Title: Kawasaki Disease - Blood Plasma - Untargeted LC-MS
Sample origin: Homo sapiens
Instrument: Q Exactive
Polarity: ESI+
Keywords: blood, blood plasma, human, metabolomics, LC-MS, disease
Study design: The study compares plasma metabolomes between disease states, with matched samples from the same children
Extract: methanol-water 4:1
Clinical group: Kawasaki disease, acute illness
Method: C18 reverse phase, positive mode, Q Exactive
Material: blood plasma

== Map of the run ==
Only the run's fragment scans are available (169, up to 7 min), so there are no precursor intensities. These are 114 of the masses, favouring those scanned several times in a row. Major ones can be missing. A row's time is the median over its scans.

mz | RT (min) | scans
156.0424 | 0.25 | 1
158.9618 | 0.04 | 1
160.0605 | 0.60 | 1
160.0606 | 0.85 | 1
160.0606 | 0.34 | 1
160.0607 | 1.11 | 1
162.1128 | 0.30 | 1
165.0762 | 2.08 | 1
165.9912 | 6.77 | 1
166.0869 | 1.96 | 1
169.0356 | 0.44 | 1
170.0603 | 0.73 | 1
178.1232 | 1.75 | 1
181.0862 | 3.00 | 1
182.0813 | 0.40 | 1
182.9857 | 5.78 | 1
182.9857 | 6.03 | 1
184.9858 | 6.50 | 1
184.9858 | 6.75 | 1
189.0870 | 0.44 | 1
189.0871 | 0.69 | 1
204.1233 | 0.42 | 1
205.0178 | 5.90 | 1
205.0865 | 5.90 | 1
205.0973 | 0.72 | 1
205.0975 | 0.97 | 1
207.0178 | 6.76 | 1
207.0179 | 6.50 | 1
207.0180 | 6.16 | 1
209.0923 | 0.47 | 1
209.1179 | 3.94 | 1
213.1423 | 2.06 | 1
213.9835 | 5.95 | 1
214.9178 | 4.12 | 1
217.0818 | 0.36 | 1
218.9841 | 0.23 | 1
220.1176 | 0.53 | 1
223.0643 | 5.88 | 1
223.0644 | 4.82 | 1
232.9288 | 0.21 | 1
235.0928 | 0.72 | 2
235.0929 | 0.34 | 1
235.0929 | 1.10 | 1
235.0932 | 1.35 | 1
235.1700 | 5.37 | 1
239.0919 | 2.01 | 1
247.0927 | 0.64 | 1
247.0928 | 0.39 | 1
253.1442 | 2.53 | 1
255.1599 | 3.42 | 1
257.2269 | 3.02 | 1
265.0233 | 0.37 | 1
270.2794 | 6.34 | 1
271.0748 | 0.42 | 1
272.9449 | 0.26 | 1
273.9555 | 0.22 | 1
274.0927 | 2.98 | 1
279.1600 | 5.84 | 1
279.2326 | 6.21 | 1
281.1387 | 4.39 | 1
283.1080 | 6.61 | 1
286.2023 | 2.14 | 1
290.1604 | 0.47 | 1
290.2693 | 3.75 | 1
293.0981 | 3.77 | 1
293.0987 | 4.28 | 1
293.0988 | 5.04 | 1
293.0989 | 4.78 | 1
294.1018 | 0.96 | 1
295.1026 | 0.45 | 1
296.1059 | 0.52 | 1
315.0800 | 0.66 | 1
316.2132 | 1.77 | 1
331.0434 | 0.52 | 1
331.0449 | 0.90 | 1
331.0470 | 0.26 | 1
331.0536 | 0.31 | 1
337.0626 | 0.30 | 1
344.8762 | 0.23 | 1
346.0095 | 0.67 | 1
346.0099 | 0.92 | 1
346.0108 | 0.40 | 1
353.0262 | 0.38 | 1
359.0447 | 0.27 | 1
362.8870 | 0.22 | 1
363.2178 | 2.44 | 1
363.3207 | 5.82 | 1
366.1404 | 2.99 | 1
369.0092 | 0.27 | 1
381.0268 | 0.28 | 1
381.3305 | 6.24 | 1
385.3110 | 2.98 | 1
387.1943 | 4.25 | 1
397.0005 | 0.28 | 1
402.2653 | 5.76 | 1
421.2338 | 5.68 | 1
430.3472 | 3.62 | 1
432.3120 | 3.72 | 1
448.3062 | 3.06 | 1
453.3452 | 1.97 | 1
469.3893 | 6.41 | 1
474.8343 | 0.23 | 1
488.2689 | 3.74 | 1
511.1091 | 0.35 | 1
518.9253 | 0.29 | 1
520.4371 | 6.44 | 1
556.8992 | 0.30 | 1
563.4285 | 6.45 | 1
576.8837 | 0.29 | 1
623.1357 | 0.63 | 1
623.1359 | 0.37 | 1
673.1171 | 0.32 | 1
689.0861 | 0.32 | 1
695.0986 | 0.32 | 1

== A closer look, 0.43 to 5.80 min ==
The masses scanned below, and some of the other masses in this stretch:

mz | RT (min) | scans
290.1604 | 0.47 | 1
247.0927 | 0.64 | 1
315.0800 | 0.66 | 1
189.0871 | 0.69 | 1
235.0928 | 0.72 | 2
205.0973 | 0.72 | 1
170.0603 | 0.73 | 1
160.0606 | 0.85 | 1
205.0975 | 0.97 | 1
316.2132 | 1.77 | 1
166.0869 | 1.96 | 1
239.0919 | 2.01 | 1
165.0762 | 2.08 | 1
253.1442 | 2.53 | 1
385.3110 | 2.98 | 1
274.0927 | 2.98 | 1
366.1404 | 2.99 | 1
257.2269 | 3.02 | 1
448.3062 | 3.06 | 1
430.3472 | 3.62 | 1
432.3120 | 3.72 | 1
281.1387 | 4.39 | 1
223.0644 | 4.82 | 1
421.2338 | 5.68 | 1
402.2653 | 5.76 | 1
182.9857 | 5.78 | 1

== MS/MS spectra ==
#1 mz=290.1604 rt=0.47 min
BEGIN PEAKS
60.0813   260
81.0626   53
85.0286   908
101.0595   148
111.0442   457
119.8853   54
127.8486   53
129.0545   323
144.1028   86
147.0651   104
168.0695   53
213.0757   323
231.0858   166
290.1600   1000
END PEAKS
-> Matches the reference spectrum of CAR 6:1;O2: C13H23NO6, ion [M+H]+. Class: acylcarnitine.
Annotated peaks: 290.1600: C13H24NO6+ precursor; 231.0858: C10H15O6+ (loss of C3H9N); 213.0757: C10H13O5+; 144.1028: C7H14NO2+; 129.0545: C6H9O3+; 111.0442: C6H7O2+; 101.0595: C5H9O2+; 85.0286: C4H5O2+; 60.0813: C3H10N+

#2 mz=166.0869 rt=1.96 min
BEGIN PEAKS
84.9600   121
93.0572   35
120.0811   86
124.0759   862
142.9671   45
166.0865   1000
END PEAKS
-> Putatively Methacetin (C9H11NO2, [M+H]+): O=C(C)Nc1ccc(OC)cc1. (Benzenoids > Benzene and substituted derivatives).
Annotated peaks: 166.0865: C9H12NO2+ precursor; 124.0759: C7H10NO+ (loss of C2H2O)

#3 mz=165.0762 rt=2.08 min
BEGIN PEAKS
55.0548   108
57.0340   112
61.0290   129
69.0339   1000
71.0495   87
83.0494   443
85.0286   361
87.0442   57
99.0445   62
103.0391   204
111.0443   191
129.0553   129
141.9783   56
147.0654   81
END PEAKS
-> The ion is C6H13O5+. (p = 1.00). Likely class: Organooxygen compounds.
Annotated peaks: 147.0654: C6H11O4+ (loss of H2O); 129.0553: C6H9O3+ (loss of 2 H2O); 111.0443: C6H7O2+ (loss of 3 H2O); 103.0391: C4H7O3+ (loss of C2H6O2); 99.0445: C5H7O2+; 87.0442: C4H7O2+ (loss of C2H6O3); 85.0286: C4H5O2+; 83.0494: C5H7O+; 71.0495: C4H7O+ (loss of C2H6O4); 69.0339: C4H5O+; 61.0290: C2H5O2+; 57.0340: C3H5O+; 55.0548: C4H7+

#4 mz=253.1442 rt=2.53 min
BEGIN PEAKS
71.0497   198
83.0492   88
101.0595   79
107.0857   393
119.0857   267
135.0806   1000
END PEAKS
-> Likely formula C14H20O4 ([M+H]+, ion C14H21O4+). (p = 0.93). Likely class: Benzene and substituted derivatives.
Annotated peaks: 135.0806: C9H11O+; 119.0857: C9H11+; 107.0857: C8H11+; 101.0595: C5H9O2+; 83.0492: C5H7O+; 71.0497: C4H7O+
Ranked candidates for C14H20O4 [M+H]+: Cc1ccc(C2OCC(CO)(CO)CO2)cc1C, p=0.40; none of these, p=0.60

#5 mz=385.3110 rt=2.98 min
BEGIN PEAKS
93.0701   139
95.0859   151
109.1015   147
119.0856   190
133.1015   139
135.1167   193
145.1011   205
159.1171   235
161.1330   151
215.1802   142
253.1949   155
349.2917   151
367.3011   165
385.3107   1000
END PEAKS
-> The ion is C26H41O2+. (p = 1.00). Likely class: Steroids and steroid derivatives.
Annotated peaks: 385.3107: C26H41O2+ precursor; 367.3011: C26H39O+ (loss of H2O); 349.2917: C26H37+ (loss of 2 H2O); 253.1949: C19H25+; 215.1802: C16H23+; 161.1330: C12H17+; 159.1171: C12H15+; 145.1011: C11H13+; 135.1167: C10H15+; 133.1015: C10H13+; 119.0856: C9H11+; 109.1015: C8H13+; 95.0859: C7H11+; 93.0701: C7H9+

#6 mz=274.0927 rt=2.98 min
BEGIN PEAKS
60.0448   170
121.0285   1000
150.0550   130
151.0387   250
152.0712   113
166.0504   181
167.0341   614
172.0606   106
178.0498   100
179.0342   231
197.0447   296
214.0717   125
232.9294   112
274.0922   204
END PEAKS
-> The ion is C11H16NO7+. (p = 1.00).
Annotated peaks: 274.0922: C11H16NO7+ precursor; 214.0717: C9H12NO5+ (loss of C2H4O2); 197.0447: C9H9O5+ (loss of C2H7NO2); 179.0342: C9H7O4+; 178.0498: C9H8NO3+; 172.0606: C7H10NO4+; 167.0341: C8H7O4+; 166.0504: C8H8NO3+; 152.0712: C8H10NO2+; 151.0387: C8H7O3+; 150.0550: C8H8NO2+; 121.0285: C7H5O2+; 60.0448: C2H6NO+

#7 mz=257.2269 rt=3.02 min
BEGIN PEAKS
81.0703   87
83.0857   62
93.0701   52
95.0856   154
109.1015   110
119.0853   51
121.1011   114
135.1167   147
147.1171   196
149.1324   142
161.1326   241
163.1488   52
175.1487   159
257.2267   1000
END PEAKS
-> The ion is C19H29+. (p = 1.00). Likely class: Steroids and steroid derivatives.
Annotated peaks: 257.2267: C19H29+ precursor; 175.1487: C13H19+ (loss of C6H10); 163.1488: C12H19+ (loss of C7H10); 161.1326: C12H17+ (loss of C7H12); 149.1324: C11H17+; 147.1171: C11H15+; 135.1167: C10H15+; 121.1011: C9H13+; 119.0853: C9H11+; 109.1015: C8H13+; 95.0856: C7H11+; 93.0701: C7H9+; 83.0857: C6H11+; 81.0703: C6H9+
Ranked candidates: Androstane-3,17-diol, CC12CCC3C(CCC4CC(O)CCC43C)C1CCC2O as [M+H-2H2O]+, p=0.08; CC12CCCC1C1CC=C3CC(O)CCC3(C)C1CC2 as [M+H-H2O]+, p=0.08; CC12CCCC=C1CCC1C2CCC2(C)C(O)CCC12 as [M+H-H2O]+, p=0.08; none of these, p=0.76

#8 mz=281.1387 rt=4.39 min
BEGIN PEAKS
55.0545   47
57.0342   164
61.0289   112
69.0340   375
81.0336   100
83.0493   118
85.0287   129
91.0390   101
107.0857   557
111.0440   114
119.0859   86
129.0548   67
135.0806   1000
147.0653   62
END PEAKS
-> The ion is C15H21O5+. (p = 1.00).
Annotated peaks: 147.0653: C6H11O4+; 135.0806: C9H11O+; 129.0548: C6H9O3+; 119.0859: C9H11+; 111.0440: C6H7O2+; 107.0857: C8H11+; 91.0390: C3H7O3+; 85.0287: C4H5O2+; 83.0493: C5H7O+; 81.0336: C5H5O+; 69.0340: C4H5O+; 61.0289: C2H5O2+; 57.0342: C3H5O+; 55.0545: C4H7+
Ranked candidates for C15H22O6 [M+H-H2O]+: Cc1ccc(C2OC(CO)C(O)C(C(O)CO)O2)cc1C, p=0.27; Cc1ccc(C2OCC(O)C(C(O)C(O)CO)O2)cc1C, p=0.09; Cc1ccc(C2OCC(O)C(C(O)C(O)CO)O2)c(C)c1, p=0.07; none of these, p=0.57

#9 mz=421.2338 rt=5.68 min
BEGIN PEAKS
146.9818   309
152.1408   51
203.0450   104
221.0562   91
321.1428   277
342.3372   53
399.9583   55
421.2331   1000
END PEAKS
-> Likely formula C18H39O7P ([M+Na]+, ion C18H39NaO7P+). (p = 0.98). Likely class: Organic phosphoric acids and derivatives.
Annotated peaks: 421.2331: C18H39NaO7P+ precursor; 321.1428: C12H27NaO6P+; 203.0450: C6H13NaO4P+; 146.9818: C2H5NaO4P+
Ranked candidates for C18H39O7P [M+Na]+: Tri(butoxyethyl)phosphate, CCCCOCCOP(=O)(OCCOCCCC)OCCOCCCC, p=0.17; none of these, p=0.83

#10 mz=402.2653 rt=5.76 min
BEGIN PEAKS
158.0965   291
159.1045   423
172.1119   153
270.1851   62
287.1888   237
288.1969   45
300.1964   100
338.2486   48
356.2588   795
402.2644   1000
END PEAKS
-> Likely formula C24H35NO4 ([M+H]+, ion C24H36NO4+). (p = 0.97). Likely class: Carboxylic acids and derivatives.
Annotated peaks: 402.2644: C24H36NO4+ precursor; 356.2588: C23H34NO2+ (loss of CH2O2); 338.2486: C23H32NO+ (loss of CH2O2 + H2O); 300.1964: C19H26NO2+; 288.1969: C18H26NO2+; 287.1888: C18H25NO2+•; 270.1851: C18H24NO+; 172.1119: C12H14N+; 159.1045: C11H13N+•; 158.0965: C11H12N+

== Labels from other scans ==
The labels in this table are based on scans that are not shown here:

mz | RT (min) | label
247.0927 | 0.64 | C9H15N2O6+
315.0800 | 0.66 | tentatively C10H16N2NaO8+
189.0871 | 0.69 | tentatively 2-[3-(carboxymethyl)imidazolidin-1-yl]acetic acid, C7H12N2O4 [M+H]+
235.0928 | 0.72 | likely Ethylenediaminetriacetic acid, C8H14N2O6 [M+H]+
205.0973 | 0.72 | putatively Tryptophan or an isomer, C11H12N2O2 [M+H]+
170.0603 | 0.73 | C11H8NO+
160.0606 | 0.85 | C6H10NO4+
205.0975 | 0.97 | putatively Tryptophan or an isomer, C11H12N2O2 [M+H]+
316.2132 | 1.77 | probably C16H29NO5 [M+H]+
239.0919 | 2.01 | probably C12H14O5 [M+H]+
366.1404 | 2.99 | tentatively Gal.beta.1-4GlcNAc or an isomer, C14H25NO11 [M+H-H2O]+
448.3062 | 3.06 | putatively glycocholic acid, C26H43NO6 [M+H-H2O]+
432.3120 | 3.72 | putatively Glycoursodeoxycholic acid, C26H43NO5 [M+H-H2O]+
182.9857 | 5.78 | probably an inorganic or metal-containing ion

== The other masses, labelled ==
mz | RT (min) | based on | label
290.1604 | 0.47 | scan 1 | putatively CAR 6:1;O2, C13H23NO6 [M+H]+
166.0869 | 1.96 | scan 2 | putatively Methacetin, C9H11NO2 [M+H]+
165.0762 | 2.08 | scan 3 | C6H13O5+
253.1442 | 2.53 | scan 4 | probably C14H20O4 [M+H]+
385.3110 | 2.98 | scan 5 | C26H41O2+
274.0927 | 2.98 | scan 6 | C11H16NO7+
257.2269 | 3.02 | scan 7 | C19H29+
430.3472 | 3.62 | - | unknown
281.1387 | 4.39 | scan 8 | C15H21O5+
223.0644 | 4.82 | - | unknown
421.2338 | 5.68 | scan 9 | probably C18H39O7P [M+Na]+
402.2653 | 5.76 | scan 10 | probably C24H35NO4 [M+H]+